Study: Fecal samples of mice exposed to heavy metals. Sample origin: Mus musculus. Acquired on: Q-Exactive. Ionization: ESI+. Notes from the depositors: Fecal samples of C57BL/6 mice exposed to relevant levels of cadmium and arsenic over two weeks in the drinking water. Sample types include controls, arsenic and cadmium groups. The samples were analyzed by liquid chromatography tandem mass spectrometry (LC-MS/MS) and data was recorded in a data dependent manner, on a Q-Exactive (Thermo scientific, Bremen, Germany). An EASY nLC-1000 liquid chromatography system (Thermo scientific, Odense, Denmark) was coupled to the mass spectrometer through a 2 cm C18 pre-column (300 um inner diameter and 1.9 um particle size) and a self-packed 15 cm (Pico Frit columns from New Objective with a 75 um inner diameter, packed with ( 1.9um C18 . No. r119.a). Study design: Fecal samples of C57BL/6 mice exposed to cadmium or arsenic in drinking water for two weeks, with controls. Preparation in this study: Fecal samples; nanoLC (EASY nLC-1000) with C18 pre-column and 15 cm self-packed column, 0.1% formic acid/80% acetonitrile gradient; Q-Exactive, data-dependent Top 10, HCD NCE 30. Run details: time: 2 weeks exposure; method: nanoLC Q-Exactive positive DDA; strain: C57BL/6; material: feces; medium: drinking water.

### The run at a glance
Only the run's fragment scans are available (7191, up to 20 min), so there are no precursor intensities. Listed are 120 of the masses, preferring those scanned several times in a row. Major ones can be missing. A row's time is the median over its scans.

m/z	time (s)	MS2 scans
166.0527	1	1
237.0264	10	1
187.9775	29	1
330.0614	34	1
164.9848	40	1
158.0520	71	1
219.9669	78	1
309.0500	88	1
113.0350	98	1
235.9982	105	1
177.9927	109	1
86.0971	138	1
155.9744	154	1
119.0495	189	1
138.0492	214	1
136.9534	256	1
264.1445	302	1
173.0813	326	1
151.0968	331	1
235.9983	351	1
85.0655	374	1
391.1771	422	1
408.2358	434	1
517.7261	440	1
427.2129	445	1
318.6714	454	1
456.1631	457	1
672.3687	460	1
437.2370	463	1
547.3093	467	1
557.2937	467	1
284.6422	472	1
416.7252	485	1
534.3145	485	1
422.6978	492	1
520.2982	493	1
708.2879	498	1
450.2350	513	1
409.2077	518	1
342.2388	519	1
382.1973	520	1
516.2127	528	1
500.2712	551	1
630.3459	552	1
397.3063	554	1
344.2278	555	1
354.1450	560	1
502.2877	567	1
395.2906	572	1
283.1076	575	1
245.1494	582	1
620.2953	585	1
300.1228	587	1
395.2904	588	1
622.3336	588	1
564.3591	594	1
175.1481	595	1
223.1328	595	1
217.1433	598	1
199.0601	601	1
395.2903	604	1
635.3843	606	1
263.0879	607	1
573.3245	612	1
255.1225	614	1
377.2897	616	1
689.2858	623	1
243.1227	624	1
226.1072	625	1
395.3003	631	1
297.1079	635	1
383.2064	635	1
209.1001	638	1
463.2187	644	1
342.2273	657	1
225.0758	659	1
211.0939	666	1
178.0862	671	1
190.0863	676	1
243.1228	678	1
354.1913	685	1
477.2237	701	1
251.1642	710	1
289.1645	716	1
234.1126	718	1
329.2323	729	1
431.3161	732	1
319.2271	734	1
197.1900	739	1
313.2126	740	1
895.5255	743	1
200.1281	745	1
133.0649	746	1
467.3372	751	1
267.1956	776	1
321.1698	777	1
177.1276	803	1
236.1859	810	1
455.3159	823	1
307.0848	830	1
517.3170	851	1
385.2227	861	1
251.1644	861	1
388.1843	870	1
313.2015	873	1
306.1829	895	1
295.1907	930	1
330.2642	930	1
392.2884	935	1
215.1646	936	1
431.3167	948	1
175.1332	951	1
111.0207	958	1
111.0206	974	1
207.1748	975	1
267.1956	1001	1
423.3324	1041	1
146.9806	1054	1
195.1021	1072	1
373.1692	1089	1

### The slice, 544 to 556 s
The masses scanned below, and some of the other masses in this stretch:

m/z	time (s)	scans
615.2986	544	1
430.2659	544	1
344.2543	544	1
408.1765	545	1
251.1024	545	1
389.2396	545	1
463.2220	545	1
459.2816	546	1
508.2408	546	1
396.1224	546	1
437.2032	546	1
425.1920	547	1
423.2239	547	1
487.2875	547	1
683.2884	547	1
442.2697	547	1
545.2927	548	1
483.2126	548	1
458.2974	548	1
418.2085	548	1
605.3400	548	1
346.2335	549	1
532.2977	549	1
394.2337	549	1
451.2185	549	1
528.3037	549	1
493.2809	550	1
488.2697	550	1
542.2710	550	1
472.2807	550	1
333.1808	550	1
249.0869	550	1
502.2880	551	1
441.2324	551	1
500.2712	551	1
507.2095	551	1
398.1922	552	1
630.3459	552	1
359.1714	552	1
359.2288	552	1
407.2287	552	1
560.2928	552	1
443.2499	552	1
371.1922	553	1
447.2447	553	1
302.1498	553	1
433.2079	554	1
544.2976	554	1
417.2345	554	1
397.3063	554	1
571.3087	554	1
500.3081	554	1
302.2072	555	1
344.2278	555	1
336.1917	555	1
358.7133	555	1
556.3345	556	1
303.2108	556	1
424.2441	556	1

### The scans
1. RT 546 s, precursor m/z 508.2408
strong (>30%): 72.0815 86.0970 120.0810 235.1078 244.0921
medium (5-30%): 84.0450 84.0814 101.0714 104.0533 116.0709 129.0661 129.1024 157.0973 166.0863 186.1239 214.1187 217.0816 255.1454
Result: C23H34N5O8+; most likely C23H33N5O8 as [M+H]+. No structure assigned.
Peak assignments: 217.0816 C6H11N5O4+•; 214.1187 C9H16N3O3+; 186.1239 C8H16N3O2+; 166.0863 C9H12NO2+; 157.0973 C7H13N2O2+; 129.1024 C6H13N2O+; 129.0661 C5H9N2O2+; 120.0810 C8H10N+; 116.0709 C5H10NO2+; 101.0714 C4H9N2O+; 86.0970 C5H12N+; 84.0814 C5H10N+; 84.0450 C4H6NO+; 72.0815 C4H10N+

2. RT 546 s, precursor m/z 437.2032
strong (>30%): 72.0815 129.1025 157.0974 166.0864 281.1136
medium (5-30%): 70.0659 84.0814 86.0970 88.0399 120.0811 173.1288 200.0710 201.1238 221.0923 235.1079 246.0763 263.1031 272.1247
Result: C20H29N4O7+; most likely C20H28N4O7 as [M+H]+. No structure assigned. Likely class: Polypeptides.
Possible structures for C20H28N4O7 [M+H]+ (probability): CC(C)C(NC(=O)CN)C(=O)NC(CC(=O)O)C(=O)NC(Cc1ccccc1)C(=O)O (in silico): 15%; something else: 85%
Peak assignments: 281.1136 C13H17N2O5+; 272.1247 C11H18N3O5+; 263.1031 C13H15N2O4+; 246.0763 C13H12NO4+; 235.1079 C12H15N2O3+; 221.0923 C11H13N2O3+; 201.1238 C9H17N2O3+; 200.0710 C12H10NO2+; 173.1288 C8H17N2O2+; 166.0864 C9H12NO2+; 157.0974 C7H13N2O2+; 129.1025 C6H13N2O+; 120.0811 C8H10N+; 88.0399 C3H6NO2+; 86.0970 C5H12N+; 84.0814 C5H10N+; 72.0815 C4H10N+; 70.0659 C4H8N+

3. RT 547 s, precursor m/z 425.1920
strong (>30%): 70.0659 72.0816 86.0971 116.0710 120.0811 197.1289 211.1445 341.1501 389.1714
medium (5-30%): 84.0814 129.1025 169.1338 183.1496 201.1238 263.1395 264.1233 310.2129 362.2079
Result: C20H29N2O8+; most likely C20H28N2O8 as [M+H]+. No structure assigned. Likely class: Carboxylic acids and derivatives.
Possible structures for C20H28N2O8 [M+H]+ (probability): O=C(CNC(Cc1ccccc1)C(=O)N1CCCC1C(=O)O)C(O)C(O)C(O)CO (in silico): 12%; O=C(O)C1CCCN1C(=O)C(Cc1ccccc1)NCC1(O)OC(CO)C(O)C1O (in silico): 4%; something else: 84%
Peak assignments: 389.1714 C20H25N2O6+; 341.1501 C19H21N2O4+; 264.1233 C14H18NO4+; 263.1395 C14H19N2O3+; 211.1445 C11H19N2O2+; 201.1238 C9H17N2O3+; 197.1289 C10H17N2O2+; 183.1496 C10H19N2O+; 169.1338 C9H17N2O+; 129.1025 C6H13N2O+; 120.0811 C8H10N+; 116.0710 C5H10NO2+; 86.0971 C5H12N+; 84.0814 C5H10N+; 72.0816 C4H10N+; 70.0659 C4H8N+

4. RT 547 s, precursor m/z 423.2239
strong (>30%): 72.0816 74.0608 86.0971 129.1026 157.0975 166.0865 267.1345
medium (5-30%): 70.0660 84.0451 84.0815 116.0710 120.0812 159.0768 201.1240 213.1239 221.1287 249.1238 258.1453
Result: C20H31N4O6+; most likely C20H30N4O6 as [M+H]+. No structure assigned. Likely class: Polypeptides.
Possible structures for C20H30N4O6 [M+H]+ (probability): CC(C)C(NC(=O)CN)C(=O)NC(C(=O)NC(Cc1ccccc1)C(=O)O)C(C)O (in silico): 11%; something else: 89%
Peak assignments: 267.1345 C13H19N2O4+; 258.1453 C11H20N3O4+; 249.1238 C13H17N2O3+; 221.1287 C12H17N2O2+; 213.1239 C10H17N2O3+; 201.1240 C9H17N2O3+; 166.0865 C9H12NO2+; 159.0768 C6H11N2O3+; 157.0975 C7H13N2O2+; 129.1026 C6H13N2O+; 120.0812 C8H10N+; 116.0710 C5H10NO2+; 86.0971 C5H12N+; 84.0815 C5H10N+; 84.0451 C4H6NO+; 74.0608 C3H8NO+; 72.0816 C4H10N+; 70.0660 C4H8N+

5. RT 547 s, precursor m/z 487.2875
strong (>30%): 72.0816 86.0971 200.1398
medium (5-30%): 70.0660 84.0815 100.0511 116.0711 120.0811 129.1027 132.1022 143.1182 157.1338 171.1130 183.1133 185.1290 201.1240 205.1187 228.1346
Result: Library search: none. No confident formula. Fragments with one fitting formula: 120.0811 C8H10N+, 116.0711 C5H10NO2+, 86.0971 C5H12N+, 84.0815 C5H10N+, 72.0816 C4H10N+, 70.0660 C4H8N+. Commonly read as 86.0971 (leucine or isoleucine immonium), 70.0660 (proline immonium), though other structures fit.

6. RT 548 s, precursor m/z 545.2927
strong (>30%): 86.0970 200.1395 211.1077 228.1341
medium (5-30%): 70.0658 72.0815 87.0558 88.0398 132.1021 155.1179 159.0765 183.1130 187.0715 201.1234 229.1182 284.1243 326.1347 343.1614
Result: C23H41N6O9+; most likely C23H40N6O9 as [M+H]+. No structure assigned. Likely class: Carboxylic acids and derivatives.
Peak assignments: 343.1614 C14H23N4O6+; 211.1077 C10H15N2O3+; 201.1234 C9H17N2O3+; 200.1395 C9H18N3O2+; 187.0715 C7H11N2O4+; 183.1130 C9H15N2O2+; 159.0765 C6H11N2O3+; 155.1179 C8H15N2O+; 132.1021 C6H14NO2+; 88.0398 C3H6NO2+; 87.0558 C3H7N2O+; 86.0970 C5H12N+; 72.0815 C4H10N+; 70.0658 C4H8N+

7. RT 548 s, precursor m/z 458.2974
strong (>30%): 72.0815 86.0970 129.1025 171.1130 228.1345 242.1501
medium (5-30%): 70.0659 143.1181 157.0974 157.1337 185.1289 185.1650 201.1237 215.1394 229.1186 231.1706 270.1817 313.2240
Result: C21H40N5O6+; most likely C21H39N5O6 as [M+H]+. No structure assigned.
Peak assignments: 313.2240 C15H29N4O3+; 270.1817 C13H24N3O3+; 242.1501 C11H20N3O3+; 231.1706 C11H23N2O3+; 229.1186 C10H17N2O4+; 228.1345 C10H18N3O3+; 215.1394 C10H19N2O3+; 201.1237 C9H17N2O3+; 185.1650 C10H21N2O+; 185.1289 C9H17N2O2+; 171.1130 C8H15N2O2+; 157.1337 C8H17N2O+; 157.0974 C7H13N2O2+; 143.1181 C7H15N2O+; 129.1025 C6H13N2O+; 86.0970 C5H12N+; 72.0815 C4H10N+; 70.0659 C4H8N+

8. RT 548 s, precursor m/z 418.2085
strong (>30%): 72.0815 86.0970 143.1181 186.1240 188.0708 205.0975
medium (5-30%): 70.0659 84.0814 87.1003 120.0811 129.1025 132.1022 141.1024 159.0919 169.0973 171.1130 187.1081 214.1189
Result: Tentatively CC(C)C(NC(=O)C(N)CC(N)=O)C(=O)NC(Cc1c[nH]c2ccccc12)C(=O)O or a related isomer (C20H27N5O5, [M+H]+). Likely class: Polypeptides.
Possible structures for C20H27N5O5 [M+H]+ (probability): CC(C)C(NC(=O)C(N)CC(N)=O)C(=O)NC(Cc1c[nH]c2ccccc12)C(=O)O: 48%; something else: 52%
Peak assignments: 214.1189 C9H16N3O3+; 205.0975 C11H13N2O2+; 188.0708 C11H10NO2+; 187.1081 C8H15N2O3+; 186.1240 C8H16N3O2+; 171.1130 C8H15N2O2+; 169.0973 C8H13N2O2+; 159.0919 C10H11N2+; 143.1181 C7H15N2O+; 141.1024 C7H13N2O+; 132.1022 C6H14NO2+; 129.1025 C6H13N2O+; 120.0811 C8H10N+; 86.0970 C5H12N+; 84.0814 C5H10N+; 72.0815 C4H10N+; 70.0659 C4H8N+

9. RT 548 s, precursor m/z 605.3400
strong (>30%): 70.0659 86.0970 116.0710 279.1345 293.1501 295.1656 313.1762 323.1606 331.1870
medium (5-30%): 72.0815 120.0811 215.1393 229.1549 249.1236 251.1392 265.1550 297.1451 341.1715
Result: C27H49N4O11+; most likely C27H48N4O11 as [M+H]+. No structure assigned. Likely class: Carboxylic acids and derivatives.
Peak assignments: 341.1715 C16H25N2O6+; 331.1870 C15H27N2O6+; 323.1606 C16H23N2O5+; 313.1762 C15H25N2O5+; 297.1451 C14H21N2O5+; 295.1656 C15H23N2O4+; 293.1501 C15H21N2O4+; 279.1345 C14H19N2O4+; 265.1550 C14H21N2O3+; 251.1392 C13H19N2O3+; 249.1236 C13H17N2O3+; 229.1549 C11H21N2O3+; 215.1393 C10H19N2O3+; 120.0811 C8H10N+; 116.0710 C5H10NO2+; 86.0970 C5H12N+; 72.0815 C4H10N+; 70.0659 C4H8N+

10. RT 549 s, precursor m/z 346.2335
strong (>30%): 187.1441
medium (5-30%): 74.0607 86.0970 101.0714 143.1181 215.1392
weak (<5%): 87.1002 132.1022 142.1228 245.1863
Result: Tentatively Thr-Ile-Leu, CCC(C)C(NC(=O)C(N)C(C)O)C(=O)NC(CC(C)C)C(=O)O or a related isomer (C16H31N3O5, [M+H]+). Likely class: Polypeptides.
Possible structures for C16H31N3O5 [M+H]+ (probability): Thr-Ile-Leu, CCC(C)C(NC(=O)C(N)C(C)O)C(=O)NC(CC(C)C)C(=O)O: 7%; Thr-Ile-Ile, CCC(C)C(NC(=O)C(NC(=O)C(N)C(C)O)C(C)CC)C(=O)O: 5%; Thr-Leu-Leu, CC(C)CC(NC(=O)C(CC(C)C)NC(=O)C(N)C(C)O)C(=O)O: 5%; Thr-Leu-Ile, CCC(C)C(NC(=O)C(CC(C)C)NC(=O)C(N)C(C)O)C(=O)O: 4%; something else: 79%
Peak assignments: 215.1392 C10H19N2O3+; 187.1441 C9H19N2O2+; 143.1181 C7H15N2O+; 101.0714 C4H9N2O+; 86.0970 C5H12N+; 74.0607 C3H8NO+

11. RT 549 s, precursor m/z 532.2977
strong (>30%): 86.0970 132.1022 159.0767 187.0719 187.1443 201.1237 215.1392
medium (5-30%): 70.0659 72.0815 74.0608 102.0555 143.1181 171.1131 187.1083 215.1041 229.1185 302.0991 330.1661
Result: C23H42N5O9+; most likely C23H41N5O9 as [M+H]+. No structure assigned.
Peak assignments: 330.1661 C14H24N3O6+; 302.0991 C11H16N3O7+; 229.1185 C10H17N2O4+; 215.1392 C10H19N2O3+; 215.1041 C9H15N2O4+; 201.1237 C9H17N2O3+; 187.1443 C9H19N2O2+; 187.1083 C8H15N2O3+; 187.0719 C7H11N2O4+; 171.1131 C8H15N2O2+; 159.0767 C6H11N2O3+; 143.1181 C7H15N2O+; 132.1022 C6H14NO2+; 102.0555 C4H8NO2+; 86.0970 C5H12N+; 74.0608 C3H8NO+; 72.0815 C4H10N+; 70.0659 C4H8N+

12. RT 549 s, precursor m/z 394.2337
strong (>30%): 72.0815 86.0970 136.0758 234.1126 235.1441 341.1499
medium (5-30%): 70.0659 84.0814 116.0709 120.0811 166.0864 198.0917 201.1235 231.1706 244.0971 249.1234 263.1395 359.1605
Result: C20H32N3O5+; most likely C20H31N3O5 as [M+H]+. No structure assigned.
Possible structures for C20H31N3O5 [M+H]+ (probability): Tyr-Val-Leu, CC(C)CC(NC(=O)C(NC(=O)C(N)Cc1ccc(O)cc1)C(C)C)C(=O)O: 7%; Val-Tyr-Ile, CCC(C)C(NC(=O)C(Cc1ccc(O)cc1)NC(=O)C(N)C(C)C)C(=O)O: 3%; something else: 90%
Peak assignments: 263.1395 C14H19N2O3+; 249.1234 C13H17N2O3+; 235.1441 C13H19N2O2+; 234.1126 C13H16NO3+; 231.1706 C11H23N2O3+; 201.1235 C9H17N2O3+; 198.0917 C13H12NO+; 166.0864 C9H12NO2+; 136.0758 C8H10NO+; 120.0811 C8H10N+; 116.0709 C5H10NO2+; 86.0970 C5H12N+; 84.0814 C5H10N+; 72.0815 C4H10N+; 70.0659 C4H8N+

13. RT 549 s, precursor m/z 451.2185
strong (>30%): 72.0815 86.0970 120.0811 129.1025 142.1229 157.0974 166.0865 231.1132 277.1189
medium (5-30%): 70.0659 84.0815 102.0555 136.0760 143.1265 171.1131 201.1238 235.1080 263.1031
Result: C21H31N4O7+; most likely C21H30N4O7 as [M+H]+. No structure assigned. Likely class: Polypeptides. This scan alone may not settle the call.
Possible structures for C21H30N4O7 [M+H]+ (probability): CCC(C)C(NC(=O)C(CC(=O)O)NC(=O)CNC(=O)C(N)Cc1ccccc1)C(=O)O (in silico): 9%; CC(C)CC(NC(=O)C(CC(=O)O)NC(=O)CNC(=O)C(N)Cc1ccccc1)C(=O)O (in silico): 3%; something else: 88%
Peak assignments: 277.1189 C14H17N2O4+; 263.1031 C13H15N2O4+; 235.1080 C12H15N2O3+; 231.1132 C13H15N2O2+; 201.1238 C9H17N2O3+; 171.1131 C8H15N2O2+; 166.0865 C9H12NO2+; 157.0974 C7H13N2O2+; 142.1229 C8H16NO+; 136.0760 C8H10NO+; 129.1025 C6H13N2O+; 120.0811 C8H10N+; 102.0555 C4H8NO2+; 86.0970 C5H12N+; 84.0815 C5H10N+; 72.0815 C4H10N+; 70.0659 C4H8N+

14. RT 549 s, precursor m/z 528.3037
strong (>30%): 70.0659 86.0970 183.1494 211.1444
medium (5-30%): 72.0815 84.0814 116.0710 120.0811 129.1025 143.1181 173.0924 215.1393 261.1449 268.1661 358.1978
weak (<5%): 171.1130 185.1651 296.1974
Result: Ion formula probably C24H42N5O8+.
Peak assignments: 358.1978 C16H28N3O6+; 296.1974 C15H26N3O3+; 268.1661 C13H22N3O3+; 261.1449 C11H21N2O5+; 215.1393 C10H19N2O3+; 211.1444 C11H19N2O2+; 183.1494 C10H19N2O+; 173.0924 C7H13N2O3+; 171.1130 C8H15N2O2+; 143.1181 C7H15N2O+; 129.1025 C6H13N2O+; 120.0811 C8H10N+; 116.0710 C5H10NO2+; 86.0970 C5H12N+; 84.0814 C5H10N+; 72.0815 C4H10N+; 70.0659 C4H8N+

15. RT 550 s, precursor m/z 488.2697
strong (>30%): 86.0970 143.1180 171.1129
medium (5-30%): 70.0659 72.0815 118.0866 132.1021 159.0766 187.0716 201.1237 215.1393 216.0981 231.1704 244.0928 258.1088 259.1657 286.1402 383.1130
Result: C21H38N5O8+; most likely C21H37N5O8 as [M+H]+. No structure assigned. This scan alone may not settle the call.
Peak assignments: 286.1402 C12H20N3O5+; 259.1657 C12H23N2O4+; 258.1088 C10H16N3O5+; 244.0928 C9H14N3O5+; 231.1704 C11H23N2O3+; 216.0981 C8H14N3O4+; 215.1393 C10H19N2O3+; 201.1237 C9H17N2O3+; 187.0716 C7H11N2O4+; 171.1129 C8H15N2O2+; 159.0766 C6H11N2O3+; 143.1180 C7H15N2O+; 132.1021 C6H14NO2+; 118.0866 C5H12NO2+; 86.0970 C5H12N+; 72.0815 C4H10N+; 70.0659 C4H8N+

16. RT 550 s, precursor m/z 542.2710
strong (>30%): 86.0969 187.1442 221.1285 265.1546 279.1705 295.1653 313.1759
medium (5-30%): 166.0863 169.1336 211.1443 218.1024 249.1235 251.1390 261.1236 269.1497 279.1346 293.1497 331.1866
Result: C25H40N3O10+; most likely C25H39N3O10 as [M+H]+. No structure assigned. Likely class: Carboxylic acids and derivatives.
Possible structures for C25H39N3O10 [M+H]+ (probability): CC(C)CC(NC(=O)C(NCC(=O)C(O)C(O)C(O)CO)C(C)O)C(=O)NC(Cc1ccccc1)C(=O)O (in silico): 16%; CCC(C)C(NC(=O)C(NCC(=O)C(O)C(O)C(O)CO)C(C)O)C(=O)NC(Cc1ccccc1)C(=O)O (in silico): 3%; something else: 81%
Peak assignments: 331.1866 C15H27N2O6+; 313.1759 C15H25N2O5+; 295.1653 C15H23N2O4+; 293.1497 C15H21N2O4+; 279.1705 C15H23N2O3+; 279.1346 C14H19N2O4+; 269.1497 C13H21N2O4+; 265.1546 C14H21N2O3+; 261.1236 C14H17N2O3+; 251.1390 C13H19N2O3+; 249.1235 C13H17N2O3+; 221.1285 C12H17N2O2+; 218.1024 C9H16NO5+; 211.1443 C11H19N2O2+; 187.1442 C9H19N2O2+; 169.1336 C9H17N2O+; 166.0863 C9H12NO2+; 86.0969 C5H12N+

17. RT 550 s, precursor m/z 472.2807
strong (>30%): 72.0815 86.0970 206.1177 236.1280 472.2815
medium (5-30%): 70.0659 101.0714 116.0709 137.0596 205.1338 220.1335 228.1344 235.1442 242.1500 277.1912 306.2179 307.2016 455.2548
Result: C26H38N3O5+; most likely C26H37N3O5 as [M+H]+. No structure assigned. Likely class: Phenols. This scan alone may not settle the call.
Possible structures for C26H37N3O5 [M+H]+ (probability): COc1cc(CCC(=O)NCCCCNCCCNC(=O)CCc2ccc(O)cc2)ccc1O (in silico): 15%; something else: 85%
Peak assignments: 472.2815 C26H38N3O5+ (precursor); 455.2548 C26H35N2O5+; 307.2016 C17H27N2O3+; 306.2179 C17H28N3O2+; 277.1912 C16H25N2O2+; 242.1500 C11H20N3O3+; 236.1280 C13H18NO3+; 235.1442 C13H19N2O2+; 228.1344 C10H18N3O3+; 220.1335 C13H18NO2+; 206.1177 C12H16NO2+; 205.1338 C12H17N2O+; 137.0596 C8H9O2+; 116.0709 C5H10NO2+; 101.0714 C4H9N2O+; 86.0970 C5H12N+; 72.0815 C4H10N+; 70.0659 C4H8N+

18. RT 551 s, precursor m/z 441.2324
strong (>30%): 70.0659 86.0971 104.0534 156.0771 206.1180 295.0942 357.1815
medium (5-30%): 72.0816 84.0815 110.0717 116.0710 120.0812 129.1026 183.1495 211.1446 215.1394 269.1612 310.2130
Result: C20H33N4O7+; most likely C20H32N4O7 as [M+H]+. No structure assigned. This scan alone may not settle the call.
Peak assignments: 310.2130 C16H28N3O3+; 295.0942 C13H15N2O6+; 215.1394 C10H19N2O3+; 211.1446 C11H19N2O2+; 206.1180 C12H16NO2+; 183.1495 C10H19N2O+; 156.0771 C6H10N3O2+; 129.1026 C6H13N2O+; 120.0812 C8H10N+; 116.0710 C5H10NO2+; 110.0717 C5H8N3+; 86.0971 C5H12N+; 84.0815 C5H10N+; 72.0816 C4H10N+; 70.0659 C4H8N+

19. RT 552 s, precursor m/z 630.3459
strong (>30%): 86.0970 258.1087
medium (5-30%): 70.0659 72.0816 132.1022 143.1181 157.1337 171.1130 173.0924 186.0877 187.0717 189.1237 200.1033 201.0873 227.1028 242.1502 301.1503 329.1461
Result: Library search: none. No confident formula. Fragments with one fitting formula: 173.0924 C7H13N2O3+, 86.0970 C5H12N+, 72.0816 C4H10N+, 70.0659 C4H8N+. Commonly read as 86.0970 (leucine or isoleucine immonium), though other structures fit.

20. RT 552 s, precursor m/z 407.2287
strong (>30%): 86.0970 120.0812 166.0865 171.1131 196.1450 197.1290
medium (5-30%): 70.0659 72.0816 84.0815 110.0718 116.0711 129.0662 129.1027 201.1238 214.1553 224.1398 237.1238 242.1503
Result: Tentatively Gln-Ile-Phe, CCC(C)C(NC(=O)C(N)CCC(N)=O)C(=O)NC(Cc1ccccc1)C(=O)O or a related isomer (C20H30N4O5, [M+H]+). Likely class: Polypeptides.
Possible structures for C20H30N4O5 [M+H]+ (probability): Gln-Ile-Phe, CCC(C)C(NC(=O)C(N)CCC(N)=O)C(=O)NC(Cc1ccccc1)C(=O)O: 22%; Gln-Leu-Phe, CC(C)CC(NC(=O)C(N)CCC(N)=O)C(=O)NC(Cc1ccccc1)C(=O)O: 8%; something else: 70%
Peak assignments: 242.1503 C11H20N3O3+; 237.1238 C12H17N2O3+; 224.1398 C11H18N3O2+; 214.1553 C10H20N3O2+; 201.1238 C9H17N2O3+; 197.1290 C10H17N2O2+; 196.1450 C10H18N3O+; 171.1131 C8H15N2O2+; 166.0865 C9H12NO2+; 129.1027 C6H13N2O+; 129.0662 C5H9N2O2+; 120.0812 C8H10N+; 116.0711 C5H10NO2+; 110.0718 C5H8N3+; 86.0970 C5H12N+; 84.0815 C5H10N+; 72.0816 C4H10N+; 70.0659 C4H8N+

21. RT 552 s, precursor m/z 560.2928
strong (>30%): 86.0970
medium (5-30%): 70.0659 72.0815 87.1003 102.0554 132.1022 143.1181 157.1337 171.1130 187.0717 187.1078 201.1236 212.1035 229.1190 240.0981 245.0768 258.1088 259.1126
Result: C24H42N5O10+; most likely C24H41N5O10 as [M+H]+. No structure assigned. This scan alone may not settle the call.
Peak assignments: 258.1088 C10H16N3O5+; 240.0981 C10H14N3O4+; 229.1190 C10H17N2O4+; 212.1035 C9H14N3O3+; 201.1236 C9H17N2O3+; 187.1078 C8H15N2O3+; 187.0717 C7H11N2O4+; 171.1130 C8H15N2O2+; 157.1337 C8H17N2O+; 143.1181 C7H15N2O+; 132.1022 C6H14NO2+; 102.0554 C4H8NO2+; 86.0970 C5H12N+; 72.0815 C4H10N+; 70.0659 C4H8N+

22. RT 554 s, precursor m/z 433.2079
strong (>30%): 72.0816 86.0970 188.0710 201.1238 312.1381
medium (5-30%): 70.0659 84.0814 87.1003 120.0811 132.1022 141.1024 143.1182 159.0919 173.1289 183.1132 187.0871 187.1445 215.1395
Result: Ion formula probably C21H29N4O6+. Another ion of the same compound would help confirm this.
Peak assignments: 215.1395 C10H19N2O3+; 201.1238 C9H17N2O3+; 188.0710 C11H10NO2+; 187.1445 C9H19N2O2+; 187.0871 C11H11N2O+; 183.1132 C9H15N2O2+; 173.1289 C8H17N2O2+; 159.0919 C10H11N2+; 143.1182 C7H15N2O+; 141.1024 C7H13N2O+; 132.1022 C6H14NO2+; 120.0811 C8H10N+; 86.0970 C5H12N+; 84.0814 C5H10N+; 72.0816 C4H10N+; 70.0659 C4H8N+

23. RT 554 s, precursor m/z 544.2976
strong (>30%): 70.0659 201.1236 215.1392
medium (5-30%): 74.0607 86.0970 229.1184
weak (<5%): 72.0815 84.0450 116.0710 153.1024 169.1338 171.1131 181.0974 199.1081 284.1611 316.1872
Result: Ion formula probably C24H42N5O9+. This scan alone may not settle the call.
Peak assignments: 229.1184 C10H17N2O4+; 215.1392 C10H19N2O3+; 201.1236 C9H17N2O3+; 86.0970 C5H12N+; 74.0607 C3H8NO+; 70.0659 C4H8N+

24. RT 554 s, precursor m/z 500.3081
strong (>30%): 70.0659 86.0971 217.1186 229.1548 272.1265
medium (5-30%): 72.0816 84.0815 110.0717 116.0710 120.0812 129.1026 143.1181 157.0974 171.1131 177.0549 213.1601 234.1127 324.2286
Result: C23H42N5O7+; most likely C23H41N5O7 as [M+H]+. No structure assigned.
Peak assignments: 324.2286 C17H30N3O3+; 234.1127 C13H16NO3+; 229.1548 C11H21N2O3+; 217.1186 C9H17N2O4+; 213.1601 C11H21N2O2+; 177.0549 C10H9O3+; 171.1131 C8H15N2O2+; 157.0974 C7H13N2O2+; 143.1181 C7H15N2O+; 129.1026 C6H13N2O+; 120.0812 C8H10N+; 116.0710 C5H10NO2+; 110.0717 C5H8N3+; 86.0971 C5H12N+; 84.0815 C5H10N+; 72.0816 C4H10N+; 70.0659 C4H8N+

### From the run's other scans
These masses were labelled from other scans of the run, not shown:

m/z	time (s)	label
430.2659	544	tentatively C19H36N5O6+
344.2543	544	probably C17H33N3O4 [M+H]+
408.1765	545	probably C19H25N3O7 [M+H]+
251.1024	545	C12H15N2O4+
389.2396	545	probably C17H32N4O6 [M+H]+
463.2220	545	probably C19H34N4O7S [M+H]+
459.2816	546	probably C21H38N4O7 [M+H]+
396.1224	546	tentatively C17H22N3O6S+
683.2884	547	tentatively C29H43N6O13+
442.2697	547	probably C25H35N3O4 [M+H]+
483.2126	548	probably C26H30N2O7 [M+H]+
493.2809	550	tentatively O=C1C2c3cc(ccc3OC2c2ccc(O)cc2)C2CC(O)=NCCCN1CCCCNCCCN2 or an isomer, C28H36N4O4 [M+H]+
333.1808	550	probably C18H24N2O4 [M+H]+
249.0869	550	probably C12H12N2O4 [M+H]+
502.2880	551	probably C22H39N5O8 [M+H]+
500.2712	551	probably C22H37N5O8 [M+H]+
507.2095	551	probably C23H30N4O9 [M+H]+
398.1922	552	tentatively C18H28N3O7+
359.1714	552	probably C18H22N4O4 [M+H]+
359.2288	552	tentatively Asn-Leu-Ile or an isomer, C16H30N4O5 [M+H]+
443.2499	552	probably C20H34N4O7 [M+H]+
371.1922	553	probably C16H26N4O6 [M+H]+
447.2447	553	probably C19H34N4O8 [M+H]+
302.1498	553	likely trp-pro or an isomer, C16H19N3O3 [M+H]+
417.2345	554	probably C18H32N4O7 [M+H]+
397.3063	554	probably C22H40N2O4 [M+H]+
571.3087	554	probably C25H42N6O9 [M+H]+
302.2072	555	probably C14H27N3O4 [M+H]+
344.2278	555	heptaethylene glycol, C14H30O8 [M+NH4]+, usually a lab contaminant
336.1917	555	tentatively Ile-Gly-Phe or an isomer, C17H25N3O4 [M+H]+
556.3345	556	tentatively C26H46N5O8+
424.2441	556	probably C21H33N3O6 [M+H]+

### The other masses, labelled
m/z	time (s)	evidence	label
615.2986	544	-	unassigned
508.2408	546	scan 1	probably C23H33N5O8 [M+H]+
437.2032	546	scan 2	probably C20H28N4O7 [M+H]+
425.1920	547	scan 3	probably C20H28N2O8 [M+H]+
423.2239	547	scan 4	probably C20H30N4O6 [M+H]+
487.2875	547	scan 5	unassigned
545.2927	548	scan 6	probably C23H40N6O9 [M+H]+
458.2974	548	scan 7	probably C21H39N5O6 [M+H]+
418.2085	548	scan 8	tentatively CC(C)C(NC(=O)C(N)CC(N)=O)C(=O)NC(Cc1c[nH]c2ccccc12)C(=O)O or an isomer, C20H27N5O5 [M+H]+
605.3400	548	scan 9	probably C27H48N4O11 [M+H]+
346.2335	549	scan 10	tentatively Thr-Ile-Leu or an isomer, C16H31N3O5 [M+H]+
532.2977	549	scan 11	probably C23H41N5O9 [M+H]+
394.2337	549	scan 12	probably C20H31N3O5 [M+H]+
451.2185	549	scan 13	probably C21H30N4O7 [M+H]+
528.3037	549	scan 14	tentatively C24H42N5O8+
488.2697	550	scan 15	probably C21H37N5O8 [M+H]+
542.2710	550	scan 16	probably C25H39N3O10 [M+H]+
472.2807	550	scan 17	probably C26H37N3O5 [M+H]+
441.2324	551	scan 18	probably C20H32N4O7 [M+H]+
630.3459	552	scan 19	unassigned
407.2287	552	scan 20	tentatively Gln-Ile-Phe or an isomer, C20H30N4O5 [M+H]+
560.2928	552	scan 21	probably C24H41N5O10 [M+H]+
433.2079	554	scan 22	tentatively C21H29N4O6+
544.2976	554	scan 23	tentatively C24H42N5O9+
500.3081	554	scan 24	probably C23H41N5O7 [M+H]+
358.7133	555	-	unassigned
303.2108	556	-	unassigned